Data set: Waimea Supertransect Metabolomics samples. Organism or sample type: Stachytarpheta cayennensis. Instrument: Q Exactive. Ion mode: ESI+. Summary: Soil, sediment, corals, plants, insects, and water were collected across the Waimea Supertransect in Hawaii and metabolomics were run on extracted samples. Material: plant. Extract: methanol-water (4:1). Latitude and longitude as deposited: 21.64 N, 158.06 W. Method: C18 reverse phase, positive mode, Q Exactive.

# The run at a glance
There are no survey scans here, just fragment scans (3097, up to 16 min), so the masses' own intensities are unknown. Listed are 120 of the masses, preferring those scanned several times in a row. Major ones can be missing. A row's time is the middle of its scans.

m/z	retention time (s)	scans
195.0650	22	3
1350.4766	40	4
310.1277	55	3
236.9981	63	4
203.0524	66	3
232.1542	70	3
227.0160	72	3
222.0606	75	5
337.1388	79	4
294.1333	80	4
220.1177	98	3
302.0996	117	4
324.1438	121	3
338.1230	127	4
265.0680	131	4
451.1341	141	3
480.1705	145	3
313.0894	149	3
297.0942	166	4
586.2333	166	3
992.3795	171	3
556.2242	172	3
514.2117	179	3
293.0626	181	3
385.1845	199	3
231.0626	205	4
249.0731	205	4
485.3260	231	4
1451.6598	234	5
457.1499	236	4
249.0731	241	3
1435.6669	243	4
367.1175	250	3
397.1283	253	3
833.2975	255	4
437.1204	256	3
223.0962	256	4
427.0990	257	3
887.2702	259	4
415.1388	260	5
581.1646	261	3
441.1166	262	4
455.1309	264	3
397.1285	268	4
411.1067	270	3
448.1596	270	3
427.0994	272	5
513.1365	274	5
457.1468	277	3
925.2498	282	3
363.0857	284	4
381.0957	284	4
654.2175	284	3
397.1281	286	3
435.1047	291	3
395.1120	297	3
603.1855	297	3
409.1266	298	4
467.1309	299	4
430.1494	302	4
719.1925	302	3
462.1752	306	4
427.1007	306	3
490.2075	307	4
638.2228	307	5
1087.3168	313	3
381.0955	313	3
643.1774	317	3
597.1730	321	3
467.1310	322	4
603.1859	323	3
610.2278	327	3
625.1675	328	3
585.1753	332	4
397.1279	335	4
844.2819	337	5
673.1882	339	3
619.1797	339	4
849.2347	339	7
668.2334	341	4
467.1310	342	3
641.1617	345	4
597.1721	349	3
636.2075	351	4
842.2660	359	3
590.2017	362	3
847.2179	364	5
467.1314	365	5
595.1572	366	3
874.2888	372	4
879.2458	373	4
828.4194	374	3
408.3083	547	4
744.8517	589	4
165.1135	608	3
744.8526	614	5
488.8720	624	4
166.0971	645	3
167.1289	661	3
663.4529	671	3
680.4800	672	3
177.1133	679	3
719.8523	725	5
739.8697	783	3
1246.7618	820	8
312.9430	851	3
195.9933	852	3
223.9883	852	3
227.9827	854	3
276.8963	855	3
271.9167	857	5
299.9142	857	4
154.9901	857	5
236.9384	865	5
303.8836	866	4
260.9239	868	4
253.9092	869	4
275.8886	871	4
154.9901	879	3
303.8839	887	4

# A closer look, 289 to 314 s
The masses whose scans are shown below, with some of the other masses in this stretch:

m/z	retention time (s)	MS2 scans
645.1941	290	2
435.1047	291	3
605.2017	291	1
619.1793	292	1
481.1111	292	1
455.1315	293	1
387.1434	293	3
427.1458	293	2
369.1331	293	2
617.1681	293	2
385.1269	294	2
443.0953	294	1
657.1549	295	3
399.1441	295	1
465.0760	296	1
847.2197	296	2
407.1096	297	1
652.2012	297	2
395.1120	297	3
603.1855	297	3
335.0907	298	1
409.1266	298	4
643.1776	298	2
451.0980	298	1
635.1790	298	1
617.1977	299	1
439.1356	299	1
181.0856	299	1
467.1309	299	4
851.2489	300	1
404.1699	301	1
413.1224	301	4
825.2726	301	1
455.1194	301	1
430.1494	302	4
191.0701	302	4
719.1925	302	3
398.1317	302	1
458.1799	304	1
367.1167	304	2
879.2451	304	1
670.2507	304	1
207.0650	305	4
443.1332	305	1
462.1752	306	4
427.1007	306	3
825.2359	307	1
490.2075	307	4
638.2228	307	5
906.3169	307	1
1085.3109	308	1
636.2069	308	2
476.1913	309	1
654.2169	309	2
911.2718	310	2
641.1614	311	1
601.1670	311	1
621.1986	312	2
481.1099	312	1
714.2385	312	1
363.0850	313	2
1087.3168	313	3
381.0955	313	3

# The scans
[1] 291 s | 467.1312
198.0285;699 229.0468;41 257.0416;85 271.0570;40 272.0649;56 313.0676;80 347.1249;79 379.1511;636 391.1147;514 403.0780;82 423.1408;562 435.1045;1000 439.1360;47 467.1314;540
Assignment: Likely formula C23H24O9 ([M+Na]+, ion C23H24NaO9+). Estimated probability 0.97.
Assigned peaks: m/z 198.0285 C10H7NaO3+• | m/z 229.0468 C11H10NaO4+ | m/z 257.0416 C12H10NaO5+ | m/z 313.0676 C15H14NaO6+ | m/z 347.1249 C20H20NaO4+ | m/z 379.1511 C21H24NaO5+ | m/z 391.1147 C21H20NaO6+ | m/z 423.1408 C22H24NaO7+ | m/z 435.1045 C22H20NaO8+ | m/z 439.1360 C22H24NaO8+ | m/z 467.1314 C23H24NaO9+ precursor

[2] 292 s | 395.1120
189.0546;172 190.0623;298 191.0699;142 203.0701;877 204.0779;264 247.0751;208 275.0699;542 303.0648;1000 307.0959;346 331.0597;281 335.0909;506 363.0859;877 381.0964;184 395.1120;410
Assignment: Composition C22H19O7+; not identified further. Estimated probability 0.94.
Assigned peaks: m/z 189.0546 C11H9O3+ | m/z 190.0623 C11H10O3+• | m/z 191.0699 C11H11O3+ | m/z 203.0701 C12H11O3+ | m/z 204.0779 C12H12O3+• | m/z 247.0751 C17H11O2+ | m/z 275.0699 C18H11O3+ | m/z 303.0648 C19H11O4+ | m/z 307.0959 C19H15O4+ | m/z 331.0597 C20H11O5+ | m/z 335.0909 C20H15O5+ | m/z 363.0859 C21H15O6+ | m/z 381.0964 C21H17O7+ | m/z 395.1120 C22H19O7+ precursor

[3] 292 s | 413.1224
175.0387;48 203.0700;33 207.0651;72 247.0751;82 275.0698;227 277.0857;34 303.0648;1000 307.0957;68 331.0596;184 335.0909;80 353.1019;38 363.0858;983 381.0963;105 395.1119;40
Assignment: Composition C22H21O8+; not identified further. Estimated probability 0.98.
Assigned peaks: m/z 175.0387 C10H7O3+ | m/z 207.0651 C11H11O4+ | m/z 247.0751 C17H11O2+ | m/z 275.0698 C18H11O3+ | m/z 303.0648 C19H11O4+ | m/z 331.0596 C20H11O5+ | m/z 335.0909 C20H15O5+ | m/z 363.0858 C21H15O6+ | m/z 381.0963 C21H17O7+ | m/z 395.1119 C22H19O7+

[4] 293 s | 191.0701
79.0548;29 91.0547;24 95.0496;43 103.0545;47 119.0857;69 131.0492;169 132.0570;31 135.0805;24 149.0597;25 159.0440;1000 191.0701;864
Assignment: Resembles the [M+H-H2O]+ spectrum of Sinapyl alcohol (COc1cc(C=CCO)cc(OC)c1O, m/z 193.0859); the precursor differs by -H2. That gives C11H11O3+. The formula is firmer than the structure.
Assigned peaks: m/z 79.0548 C6H7+ | m/z 91.0547 C7H7+ | m/z 95.0496 C6H7O+ | m/z 103.0545 C8H7+ | m/z 119.0857 C9H11+ | m/z 131.0492 C9H7O+ | m/z 135.0805 C9H11O+ | m/z 149.0597 C9H9O2+ | m/z 159.0440 C10H7O2+ | m/z 191.0701 C11H11O3+ precursor

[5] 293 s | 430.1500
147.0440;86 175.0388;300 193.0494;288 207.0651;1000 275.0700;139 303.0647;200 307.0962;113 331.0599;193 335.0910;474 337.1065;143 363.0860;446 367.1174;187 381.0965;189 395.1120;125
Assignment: Composition C22H24NO8+; not identified further. Estimated probability 0.95.
Assigned peaks: m/z 147.0440 C9H7O2+ | m/z 175.0388 C10H7O3+ | m/z 193.0494 C10H9O4+ | m/z 207.0651 C11H11O4+ | m/z 303.0647 C19H11O4+ | m/z 307.0962 C19H15O4+ | m/z 331.0599 C20H11O5+ | m/z 335.0910 C20H15O5+ | m/z 337.1065 C20H17O5+ | m/z 363.0860 C21H15O6+ | m/z 367.1174 C21H19O6+ | m/z 381.0965 C21H17O7+ | m/z 395.1120 C22H19O7+

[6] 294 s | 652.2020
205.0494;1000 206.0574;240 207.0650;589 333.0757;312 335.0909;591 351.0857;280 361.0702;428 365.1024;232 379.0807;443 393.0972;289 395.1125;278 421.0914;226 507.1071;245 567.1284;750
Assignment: Likely formula C33H30O13 ([M+NH4]+, ion C33H34NO13+). Estimated probability 0.88.
Assigned peaks: m/z 205.0494 C11H9O4+ | m/z 206.0574 C11H10O4+• | m/z 207.0650 C11H11O4+ | m/z 333.0757 C20H13O5+ | m/z 335.0909 C20H15O5+ | m/z 351.0857 C20H15O6+ | m/z 361.0702 C21H13O6+ | m/z 365.1024 C21H17O6+ | m/z 379.0807 C21H15O7+ | m/z 393.0972 C22H17O7+ | m/z 395.1125 C22H19O7+ | m/z 421.0914 C23H17O8+ | m/z 507.1071 C30H19O8+ | m/z 567.1284 C32H23O10+

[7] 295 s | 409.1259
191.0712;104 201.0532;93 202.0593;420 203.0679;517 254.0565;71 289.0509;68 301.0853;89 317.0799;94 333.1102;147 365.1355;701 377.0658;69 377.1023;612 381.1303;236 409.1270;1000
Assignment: Likely formula C21H22O7 ([M+Na]+, ion C21H22NaO7+). This ion alone may not settle the call. Estimated probability 0.71.
Assigned peaks: m/z 191.0712 C11H11O3+ | m/z 201.0532 C10H10NaO3+ | m/z 203.0679 C10H12NaO3+ | m/z 317.0799 C18H14NaO4+ | m/z 333.1102 C19H18NaO4+ | m/z 365.1355 C20H22NaO5+ | m/z 381.1303 C20H22NaO6+ | m/z 409.1270 C21H22NaO7+ precursor

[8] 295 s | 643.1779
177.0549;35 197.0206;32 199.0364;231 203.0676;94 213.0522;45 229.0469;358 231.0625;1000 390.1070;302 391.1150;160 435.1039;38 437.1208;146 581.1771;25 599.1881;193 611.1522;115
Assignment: Likely formula C33H32O12 ([M+Na]+, ion C33H32NaO12+). Estimated probability 0.77.
Assigned peaks: m/z 199.0364 C10H8NaO3+ | m/z 203.0676 C10H12NaO3+ | m/z 213.0522 C11H10NaO3+ | m/z 229.0469 C11H10NaO4+ | m/z 231.0625 C11H12NaO4+ | m/z 390.1070 C21H19NaO6+• | m/z 391.1150 C21H20NaO6+ | m/z 437.1208 C22H22NaO8+ | m/z 599.1881 C32H32NaO10+ | m/z 611.1522 C32H28NaO11+

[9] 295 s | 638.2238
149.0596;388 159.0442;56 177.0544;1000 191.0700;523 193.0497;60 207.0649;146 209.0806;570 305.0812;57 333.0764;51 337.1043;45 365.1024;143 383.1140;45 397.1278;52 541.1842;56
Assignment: Likely formula C33H32O12 ([M+NH4]+, ion C33H36NO12+). Estimated probability 0.90.
Assigned peaks: m/z 149.0596 C9H9O2+ | m/z 159.0442 C10H7O2+ | m/z 177.0544 C10H9O3+ | m/z 191.0700 C11H11O3+ | m/z 193.0497 C10H9O4+ | m/z 207.0649 C11H11O4+ | m/z 209.0806 C11H13O4+ | m/z 305.0812 C19H13O4+ | m/z 333.0764 C20H13O5+ | m/z 365.1024 C21H17O6+ | m/z 383.1140 C21H19O7+ | m/z 397.1278 C22H21O7+

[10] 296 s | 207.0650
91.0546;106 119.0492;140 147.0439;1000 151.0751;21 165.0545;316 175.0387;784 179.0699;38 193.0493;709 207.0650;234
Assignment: Composition C11H11O4+; not identified further. Estimated probability 1.00.
Assigned peaks: m/z 91.0546 C7H7+ | m/z 119.0492 C8H7O+ | m/z 147.0439 C9H7O2+ | m/z 165.0545 C9H9O3+ | m/z 175.0387 C10H7O3+ | m/z 193.0493 C10H9O4+ | m/z 207.0650 C11H11O4+ precursor

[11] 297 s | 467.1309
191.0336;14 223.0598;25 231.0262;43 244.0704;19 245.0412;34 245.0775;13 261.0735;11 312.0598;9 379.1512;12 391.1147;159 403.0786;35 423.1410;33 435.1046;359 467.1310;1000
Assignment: Likely formula C23H24O9 ([M+Na]+, ion C23H24NaO9+). Estimated probability 0.98.
Assigned peaks: m/z 223.0598 C11H11O5+ | m/z 231.0262 C10H8NaO5+ | m/z 391.1147 C21H20NaO6+ | m/z 423.1410 C22H24NaO7+ | m/z 435.1046 C22H20NaO8+ | m/z 467.1310 C23H24NaO9+ precursor

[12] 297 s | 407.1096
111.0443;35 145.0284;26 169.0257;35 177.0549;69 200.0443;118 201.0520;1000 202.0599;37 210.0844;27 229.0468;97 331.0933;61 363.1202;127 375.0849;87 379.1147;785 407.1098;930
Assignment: Composition C21H20NaO7+; not identified further. This ion alone may not settle the call. Estimated probability 0.97.
Assigned peaks: m/z 177.0549 C10H9O3+ | m/z 200.0443 C10H9NaO3+• | m/z 201.0520 C10H10NaO3+ | m/z 229.0468 C11H10NaO4+ | m/z 363.1202 C20H20NaO5+ | m/z 375.0849 C20H16NaO6+ | m/z 379.1147 C20H20NaO6+ | m/z 407.1098 C21H20NaO7+ precursor

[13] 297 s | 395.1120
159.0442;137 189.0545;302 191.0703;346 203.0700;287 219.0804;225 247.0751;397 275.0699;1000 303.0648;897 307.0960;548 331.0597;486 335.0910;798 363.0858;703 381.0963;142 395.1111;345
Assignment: Composition C22H19O7+; not identified further. Estimated probability 0.94.
Assigned peaks: m/z 159.0442 C10H7O2+ | m/z 189.0545 C11H9O3+ | m/z 191.0703 C11H11O3+ | m/z 203.0700 C12H11O3+ | m/z 219.0804 C16H11O+ | m/z 247.0751 C17H11O2+ | m/z 275.0699 C18H11O3+ | m/z 303.0648 C19H11O4+ | m/z 307.0960 C19H15O4+ | m/z 331.0597 C20H11O5+ | m/z 335.0910 C20H15O5+ | m/z 363.0858 C21H15O6+ | m/z 381.0963 C21H17O7+ | m/z 395.1111 C22H19O7+ precursor

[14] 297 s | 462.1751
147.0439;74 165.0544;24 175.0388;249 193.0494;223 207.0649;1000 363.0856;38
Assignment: Likely formula C23H24O9 ([M+NH4]+, ion C23H28NO9+). Estimated probability 0.80.
Assigned peaks: m/z 147.0439 C9H7O2+ | m/z 175.0388 C10H7O3+ | m/z 193.0494 C10H9O4+ | m/z 207.0649 C11H11O4+

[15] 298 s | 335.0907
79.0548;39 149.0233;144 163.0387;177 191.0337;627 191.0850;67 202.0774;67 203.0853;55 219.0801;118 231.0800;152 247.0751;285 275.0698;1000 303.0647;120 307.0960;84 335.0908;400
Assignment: Composition C20H15O5+; not identified further. Estimated probability 0.99.
Assigned peaks: m/z 149.0233 C8H5O3+ | m/z 163.0387 C9H7O3+ | m/z 191.0337 C10H7O4+ | m/z 191.0850 C15H11+ | m/z 203.0853 C16H11+ | m/z 219.0801 C16H11O+ | m/z 231.0800 C17H11O+ | m/z 247.0751 C17H11O2+ | m/z 275.0698 C18H11O3+ | m/z 303.0647 C19H11O4+ | m/z 307.0960 C19H15O4+ | m/z 335.0908 C20H15O5+ precursor

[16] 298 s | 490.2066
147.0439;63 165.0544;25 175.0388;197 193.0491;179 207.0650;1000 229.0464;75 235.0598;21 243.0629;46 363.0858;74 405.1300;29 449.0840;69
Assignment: Best ion formula, uncertain: C25H32NO9+. Estimated probability 0.51.
Assigned peaks: m/z 147.0439 C9H7O2+ | m/z 175.0388 C10H7O3+ | m/z 193.0491 C10H9O4+ | m/z 207.0650 C11H11O4+

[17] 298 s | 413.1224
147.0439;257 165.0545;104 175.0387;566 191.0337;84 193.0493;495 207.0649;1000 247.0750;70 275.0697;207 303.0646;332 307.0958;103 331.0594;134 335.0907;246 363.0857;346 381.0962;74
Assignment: Best ion formula, uncertain: C22H21O8+. Estimated probability 0.59.
Assigned peaks: m/z 147.0439 C9H7O2+ | m/z 165.0545 C9H9O3+ | m/z 175.0387 C10H7O3+ | m/z 191.0337 C10H7O4+ | m/z 193.0493 C10H9O4+ | m/z 207.0649 C11H11O4+ | m/z 247.0750 C17H11O2+ | m/z 275.0697 C18H11O3+ | m/z 303.0646 C19H11O4+ | m/z 307.0958 C19H15O4+ | m/z 331.0594 C20H11O5+ | m/z 335.0907 C20H15O5+ | m/z 363.0857 C21H15O6+ | m/z 381.0962 C21H17O7+

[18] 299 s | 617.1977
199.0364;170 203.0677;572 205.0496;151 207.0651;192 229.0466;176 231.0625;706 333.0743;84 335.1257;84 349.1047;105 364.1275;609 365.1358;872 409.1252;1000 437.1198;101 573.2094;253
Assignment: Likely formula C32H34O11 ([M+Na]+, ion C32H34NaO11+). Estimated probability 0.92.
Assigned peaks: m/z 199.0364 C10H8NaO3+ | m/z 203.0677 C10H12NaO3+ | m/z 205.0496 C11H9O4+ | m/z 207.0651 C11H11O4+ | m/z 229.0466 C11H10NaO4+ | m/z 231.0625 C11H12NaO4+ | m/z 333.0743 C18H14NaO5+ | m/z 335.1257 C19H20NaO4+ | m/z 349.1047 C19H18NaO5+ | m/z 364.1275 C20H21NaO5+• | m/z 365.1358 C20H22NaO5+ | m/z 409.1252 C21H22NaO7+ | m/z 437.1198 C22H22NaO8+ | m/z 573.2094 C31H34NaO9+

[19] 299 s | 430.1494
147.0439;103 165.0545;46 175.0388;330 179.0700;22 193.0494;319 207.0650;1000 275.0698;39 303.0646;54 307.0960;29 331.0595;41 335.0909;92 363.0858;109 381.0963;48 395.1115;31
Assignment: Composition C22H24NO8+; not identified further. Estimated probability 0.98.
Assigned peaks: m/z 147.0439 C9H7O2+ | m/z 165.0545 C9H9O3+ | m/z 175.0388 C10H7O3+ | m/z 193.0494 C10H9O4+ | m/z 207.0650 C11H11O4+ | m/z 303.0646 C19H11O4+ | m/z 331.0595 C20H11O5+ | m/z 335.0909 C20H15O5+ | m/z 363.0858 C21H15O6+ | m/z 381.0963 C21H17O7+

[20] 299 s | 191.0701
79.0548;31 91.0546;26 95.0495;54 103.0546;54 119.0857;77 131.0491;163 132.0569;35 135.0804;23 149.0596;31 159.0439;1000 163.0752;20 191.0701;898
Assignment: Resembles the [M+H-H2O]+ spectrum of Sinapyl alcohol (COc1cc(C=CCO)cc(OC)c1O, m/z 193.0859); the precursor differs by -H2. That gives C11H11O3+. The link is tentative.
Assigned peaks: m/z 79.0548 C6H7+ | m/z 91.0546 C7H7+ | m/z 95.0495 C6H7O+ | m/z 103.0546 C8H7+ | m/z 119.0857 C9H11+ | m/z 131.0491 C9H7O+ | m/z 135.0804 C9H11O+ | m/z 149.0596 C9H9O2+ | m/z 159.0439 C10H7O2+ | m/z 163.0752 C10H11O2+ | m/z 191.0701 C11H11O3+ precursor

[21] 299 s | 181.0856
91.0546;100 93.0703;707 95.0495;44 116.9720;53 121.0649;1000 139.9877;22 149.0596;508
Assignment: Composition C10H13O3+; not identified further. Estimated probability 1.00.
Assigned peaks: m/z 91.0546 C7H7+ | m/z 93.0703 C7H9+ | m/z 95.0495 C6H7O+ | m/z 121.0649 C8H9O+ | m/z 149.0596 C9H9O2+

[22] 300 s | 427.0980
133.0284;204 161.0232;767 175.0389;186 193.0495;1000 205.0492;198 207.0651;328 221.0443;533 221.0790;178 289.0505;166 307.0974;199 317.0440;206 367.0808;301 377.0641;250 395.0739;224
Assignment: Losses from the precursor: CH4O to 395.0739. Formula candidates: C20H20NaO9+ 0.37.

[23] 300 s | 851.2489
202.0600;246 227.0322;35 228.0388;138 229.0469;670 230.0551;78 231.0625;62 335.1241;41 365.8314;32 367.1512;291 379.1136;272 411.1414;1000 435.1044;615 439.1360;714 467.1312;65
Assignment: Best ion formula, uncertain: C44H44NaO16+. A better scan would help confirm this. Estimated probability 0.67.
Assigned peaks: m/z 202.0600 C10H11NaO3+• | m/z 228.0388 C11H9NaO4+• | m/z 229.0469 C11H10NaO4+ | m/z 231.0625 C11H12NaO4+ | m/z 367.1512 C20H24NaO5+ | m/z 379.1136 C29H15O+ | m/z 411.1414 C21H24NaO7+ | m/z 435.1044 C22H20NaO8+ | m/z 439.1360 C22H24NaO8+ | m/z 467.1312 C23H24NaO9+

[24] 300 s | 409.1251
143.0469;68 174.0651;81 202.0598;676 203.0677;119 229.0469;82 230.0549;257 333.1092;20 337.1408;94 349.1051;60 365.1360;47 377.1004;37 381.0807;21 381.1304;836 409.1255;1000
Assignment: Likely formula C21H22O7 ([M+Na]+, ion C21H22NaO7+). Estimated probability 0.86.
Assigned peaks: m/z 143.0469 C8H8NaO+ | m/z 202.0598 C10H11NaO3+• | m/z 203.0677 C10H12NaO3+ | m/z 229.0469 C11H10NaO4+ | m/z 230.0549 C11H11NaO4+• | m/z 337.1408 C19H22NaO4+ | m/z 349.1051 C19H18NaO5+ | m/z 365.1360 C20H22NaO5+ | m/z 377.1004 C20H18NaO6+ | m/z 381.1304 C20H22NaO6+ | m/z 409.1255 C21H22NaO7+ precursor

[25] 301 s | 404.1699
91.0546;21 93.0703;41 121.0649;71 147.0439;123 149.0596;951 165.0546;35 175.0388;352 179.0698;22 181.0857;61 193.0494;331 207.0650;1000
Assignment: Appears at about the same time as scan 7, and together they fit one molecule, C21H22O7, as [M+Na]+ there and [M+NH4]+ here. The ion is then C21H26NO7+.
Assigned peaks: m/z 93.0703 C7H9+ | m/z 121.0649 C8H9O+ | m/z 147.0439 C9H7O2+ | m/z 149.0596 C9H9O2+ | m/z 175.0388 C10H7O3+ | m/z 181.0857 C10H13O3+ | m/z 193.0494 C10H9O4+ | m/z 207.0650 C11H11O4+

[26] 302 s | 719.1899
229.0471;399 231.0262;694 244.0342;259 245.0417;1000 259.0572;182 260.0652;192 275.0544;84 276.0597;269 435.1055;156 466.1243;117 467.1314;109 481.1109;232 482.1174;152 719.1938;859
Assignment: Formula candidates: C30H36N2NaO17+ 0.17.

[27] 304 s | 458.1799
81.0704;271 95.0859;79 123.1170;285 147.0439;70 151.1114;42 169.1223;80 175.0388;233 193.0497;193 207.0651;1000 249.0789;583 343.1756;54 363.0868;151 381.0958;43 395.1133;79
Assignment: Best ion formula, uncertain: C24H28NO8+. A better scan would help confirm this. Estimated probability 0.78.
Assigned peaks: m/z 81.0704 C6H9+ | m/z 95.0859 C7H11+ | m/z 123.1170 C9H15+ | m/z 147.0439 C9H7O2+ | m/z 151.1114 C10H15O+ | m/z 169.1223 C10H17O2+ | m/z 175.0388 C10H7O3+ | m/z 193.0497 C10H9O4+ | m/z 207.0651 C11H11O4+ | m/z 249.0789 C16H11NO2+• | m/z 363.0868 C21H15O6+ | m/z 395.1133 C22H19O7+

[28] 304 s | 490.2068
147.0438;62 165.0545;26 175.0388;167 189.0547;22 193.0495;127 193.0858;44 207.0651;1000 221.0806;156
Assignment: Best ion formula, uncertain: C25H32NO9+. Estimated probability 0.51.
Assigned peaks: m/z 147.0438 C9H7O2+ | m/z 175.0388 C10H7O3+ | m/z 193.0495 C10H9O4+ | m/z 193.0858 C11H13O3+ | m/z 207.0651 C11H11O4+ | m/z 221.0806 C12H13O4+

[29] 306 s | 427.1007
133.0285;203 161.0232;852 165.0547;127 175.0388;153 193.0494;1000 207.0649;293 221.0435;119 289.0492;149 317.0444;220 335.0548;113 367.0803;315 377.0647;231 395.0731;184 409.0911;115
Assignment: Losses from the precursor: H2O to 409.0911, C2H4O2 to 367.0803. Formula candidates: C16H20N4O8P+ 0.22; C14H23N2O11S+ 0.11; C20H20NaO9+ 0.11.

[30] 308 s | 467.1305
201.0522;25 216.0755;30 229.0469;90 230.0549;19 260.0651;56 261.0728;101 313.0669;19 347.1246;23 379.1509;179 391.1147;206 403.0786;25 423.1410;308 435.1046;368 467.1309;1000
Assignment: Likely formula C23H24O9 ([M+Na]+, ion C23H24NaO9+). Estimated probability 0.97.
Assigned peaks: m/z 201.0522 C10H10NaO3+ | m/z 229.0469 C11H10NaO4+ | m/z 260.0651 C12H13NaO5+• | m/z 261.0728 C12H14NaO5+ | m/z 347.1246 C20H20NaO4+ | m/z 379.1509 C21H24NaO5+ | m/z 391.1147 C21H20NaO6+ | m/z 423.1410 C22H24NaO7+ | m/z 435.1046 C22H20NaO8+ | m/z 467.1309 C23H24NaO9+ precursor

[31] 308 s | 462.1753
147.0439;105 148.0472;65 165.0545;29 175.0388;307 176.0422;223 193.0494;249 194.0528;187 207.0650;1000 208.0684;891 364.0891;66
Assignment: Likely formula C23H24O9 ([M+NH4]+, ion C23H28NO9+). Estimated probability 0.70.
Assigned peaks: m/z 147.0439 C9H7O2+ | m/z 175.0388 C10H7O3+ | m/z 193.0494 C10H9O4+ | m/z 207.0650 C11H11O4+
Structure candidates for C23H24O9 [M+NH4]+, most likely first: 0.14 COC(=O)C=Cc1cc(OC)c(OC(=O)C=Cc2cc(OC)c(O)c(OC)c2)c(OC)c1 (in silico) | 0.03 COC(=O)C=Cc1ccc(OC(CO)C(OC(C)=O)c2ccc3c(c2)OCO3)c(OC)c1 (in silico) | 0.83 not listed

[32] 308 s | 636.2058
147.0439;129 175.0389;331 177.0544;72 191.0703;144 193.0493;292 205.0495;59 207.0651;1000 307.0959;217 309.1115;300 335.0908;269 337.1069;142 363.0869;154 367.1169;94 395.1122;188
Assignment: Best ion formula, uncertain: C33H34NO12+. Estimated probability 0.78.
Assigned peaks: m/z 147.0439 C9H7O2+ | m/z 175.0389 C10H7O3+ | m/z 177.0544 C10H9O3+ | m/z 191.0703 C11H11O3+ | m/z 193.0493 C10H9O4+ | m/z 205.0495 C11H9O4+ | m/z 207.0651 C11H11O4+ | m/z 307.0959 C19H15O4+ | m/z 335.0908 C20H15O5+ | m/z 337.1069 C20H17O5+ | m/z 363.0869 C21H15O6+ | m/z 367.1169 C21H19O6+ | m/z 395.1122 C22H19O7+

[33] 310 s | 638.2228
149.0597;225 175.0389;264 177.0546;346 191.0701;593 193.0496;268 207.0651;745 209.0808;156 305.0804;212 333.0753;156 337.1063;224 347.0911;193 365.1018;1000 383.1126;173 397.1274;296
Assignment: Likely formula C33H32O12 ([M+NH4]+, ion C33H36NO12+). Estimated probability 0.89.
Assigned peaks: m/z 149.0597 C9H9O2+ | m/z 175.0389 C10H7O3+ | m/z 177.0546 C10H9O3+ | m/z 191.0701 C11H11O3+ | m/z 193.0496 C10H9O4+ | m/z 207.0651 C11H11O4+ | m/z 209.0808 C11H13O4+ | m/z 305.0804 C19H13O4+ | m/z 333.0753 C20H13O5+ | m/z 347.0911 C21H15O5+ | m/z 365.1018 C21H17O6+ | m/z 383.1126 C21H19O7+ | m/z 397.1274 C22H21O7+

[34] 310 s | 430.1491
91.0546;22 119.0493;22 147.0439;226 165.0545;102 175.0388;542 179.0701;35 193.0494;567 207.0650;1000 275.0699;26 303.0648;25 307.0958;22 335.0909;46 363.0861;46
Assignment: Composition C22H24NO8+; not identified further. Estimated probability 0.98.
Assigned peaks: m/z 147.0439 C9H7O2+ | m/z 165.0545 C9H9O3+ | m/z 175.0388 C10H7O3+ | m/z 193.0494 C10H9O4+ | m/z 207.0650 C11H11O4+ | m/z 335.0909 C20H15O5+ | m/z 363.0861 C21H15O6+

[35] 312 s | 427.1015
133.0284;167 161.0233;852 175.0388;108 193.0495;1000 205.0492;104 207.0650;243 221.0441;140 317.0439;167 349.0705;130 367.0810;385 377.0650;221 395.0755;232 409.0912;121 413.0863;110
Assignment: Losses from the precursor: H2O to 409.0912, CH4O to 395.0755, C2H4O2 to 367.0810. Formula candidates: C22H19O9+ 0.74; C14H23N2O11S+ 0.22. Under C22H19O9+: fragments: 413.0863 C21H17O9+, 409.0912 C22H17O8+, 395.0755 C21H15O8+, 377.0650 C21H13O7+, 367.0810 C20H15O7+, 349.0705 C20H13O6+, 221.0441 C11H9O5+, 207.0650 C11H11O4+, 205.0492 C11H9O4+, 193.0495 C10H9O4+, 175.0388 C10H7O3+, 161.0233 C9H5O3+, 133.0284 C8H5O2+.

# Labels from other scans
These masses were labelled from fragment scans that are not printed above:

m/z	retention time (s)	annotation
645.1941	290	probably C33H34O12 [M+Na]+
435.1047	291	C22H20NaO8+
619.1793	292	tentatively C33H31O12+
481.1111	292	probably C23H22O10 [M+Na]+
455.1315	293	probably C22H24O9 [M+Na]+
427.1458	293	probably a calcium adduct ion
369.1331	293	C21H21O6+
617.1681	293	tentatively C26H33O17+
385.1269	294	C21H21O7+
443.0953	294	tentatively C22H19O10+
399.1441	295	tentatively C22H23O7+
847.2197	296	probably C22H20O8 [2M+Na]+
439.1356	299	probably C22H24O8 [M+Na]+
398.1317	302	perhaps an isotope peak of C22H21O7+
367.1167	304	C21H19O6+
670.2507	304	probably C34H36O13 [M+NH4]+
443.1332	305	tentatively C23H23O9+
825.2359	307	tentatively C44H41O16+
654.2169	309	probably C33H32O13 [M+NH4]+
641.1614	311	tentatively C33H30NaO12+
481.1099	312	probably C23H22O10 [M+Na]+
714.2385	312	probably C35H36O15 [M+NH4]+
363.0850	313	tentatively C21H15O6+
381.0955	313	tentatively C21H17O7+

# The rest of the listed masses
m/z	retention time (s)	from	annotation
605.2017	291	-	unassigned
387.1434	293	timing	probably [M+H]+ of the molecule that gives 409.1266 (C21H22O7)
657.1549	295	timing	probably [M+Na]+ of the molecule that gives 652.2012 (C33H30O13)
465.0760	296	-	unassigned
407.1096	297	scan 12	probably C21H20NaO7+
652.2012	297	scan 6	probably C33H30O13 [M+NH4]+
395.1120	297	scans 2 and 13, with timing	probably [M+H-H2O]+ of the molecule that gives 847.2197 (C22H20O8)
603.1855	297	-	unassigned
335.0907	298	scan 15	C20H15O5+
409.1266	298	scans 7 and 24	probably C21H22O7 [M+Na]+
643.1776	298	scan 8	probably C33H32O12 [M+Na]+
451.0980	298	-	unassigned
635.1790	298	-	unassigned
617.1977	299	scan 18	probably C32H34O11 [M+Na]+
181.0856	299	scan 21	C10H13O3+
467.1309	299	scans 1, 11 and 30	probably C23H24O9 [M+Na]+
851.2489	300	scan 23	tentatively C44H44NaO16+
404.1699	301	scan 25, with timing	probably [M+NH4]+ of the molecule that gives 409.1266 (C21H22O7)
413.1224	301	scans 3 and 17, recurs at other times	C22H21O8+ (perhaps background, or a peak's tail)
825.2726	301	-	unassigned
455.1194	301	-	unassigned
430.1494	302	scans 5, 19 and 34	C22H24NO8+
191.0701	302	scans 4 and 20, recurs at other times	C11H11O3+ (perhaps background, or a peak's tail)
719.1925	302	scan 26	unassigned
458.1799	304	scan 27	tentatively C24H28NO8+
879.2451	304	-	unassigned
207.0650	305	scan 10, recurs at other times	C11H11O4+ (perhaps background, or a peak's tail)
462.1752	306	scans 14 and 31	probably C23H24O9 [M+NH4]+
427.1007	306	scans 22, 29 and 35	unassigned
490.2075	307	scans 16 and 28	tentatively C25H32NO9+
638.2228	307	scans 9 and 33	probably C33H32O12 [M+NH4]+
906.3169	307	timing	probably [2M+NH4]+ of the molecule that gives 462.1752 (C23H24O9)
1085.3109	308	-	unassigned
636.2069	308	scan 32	tentatively C33H34NO12+
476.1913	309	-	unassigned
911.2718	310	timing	probably [2M+Na]+ of the molecule that gives 462.1752 (C23H24O9)
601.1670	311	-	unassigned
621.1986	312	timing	probably [M+H]+ of the molecule that gives 638.2228 (C33H32O12)
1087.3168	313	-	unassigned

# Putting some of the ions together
- At 296 s, 2 masses probably come from one molecule, C22H20O8: 847.2197 [2M+Na]+ and 395.1120 [M+H-H2O]+.
- At 297 s, 2 masses probably come from one molecule, C33H30O13: 652.2012 [M+NH4]+ and 657.1549 [M+Na]+.
- At 298 s, 3 masses probably come from one molecule, C21H22O7: 409.1266 [M+Na]+, 387.1434 [M+H]+ and 404.1699 [M+NH4]+.
- At 306 s, 3 masses probably come from one molecule, C23H24O9: 462.1752 [M+NH4]+, 911.2718 [2M+Na]+ and 906.3169 [2M+NH4]+.
- At 307 s, 2 masses probably come from one molecule, C33H32O12: 638.2228 [M+NH4]+ and 621.1986 [M+H]+.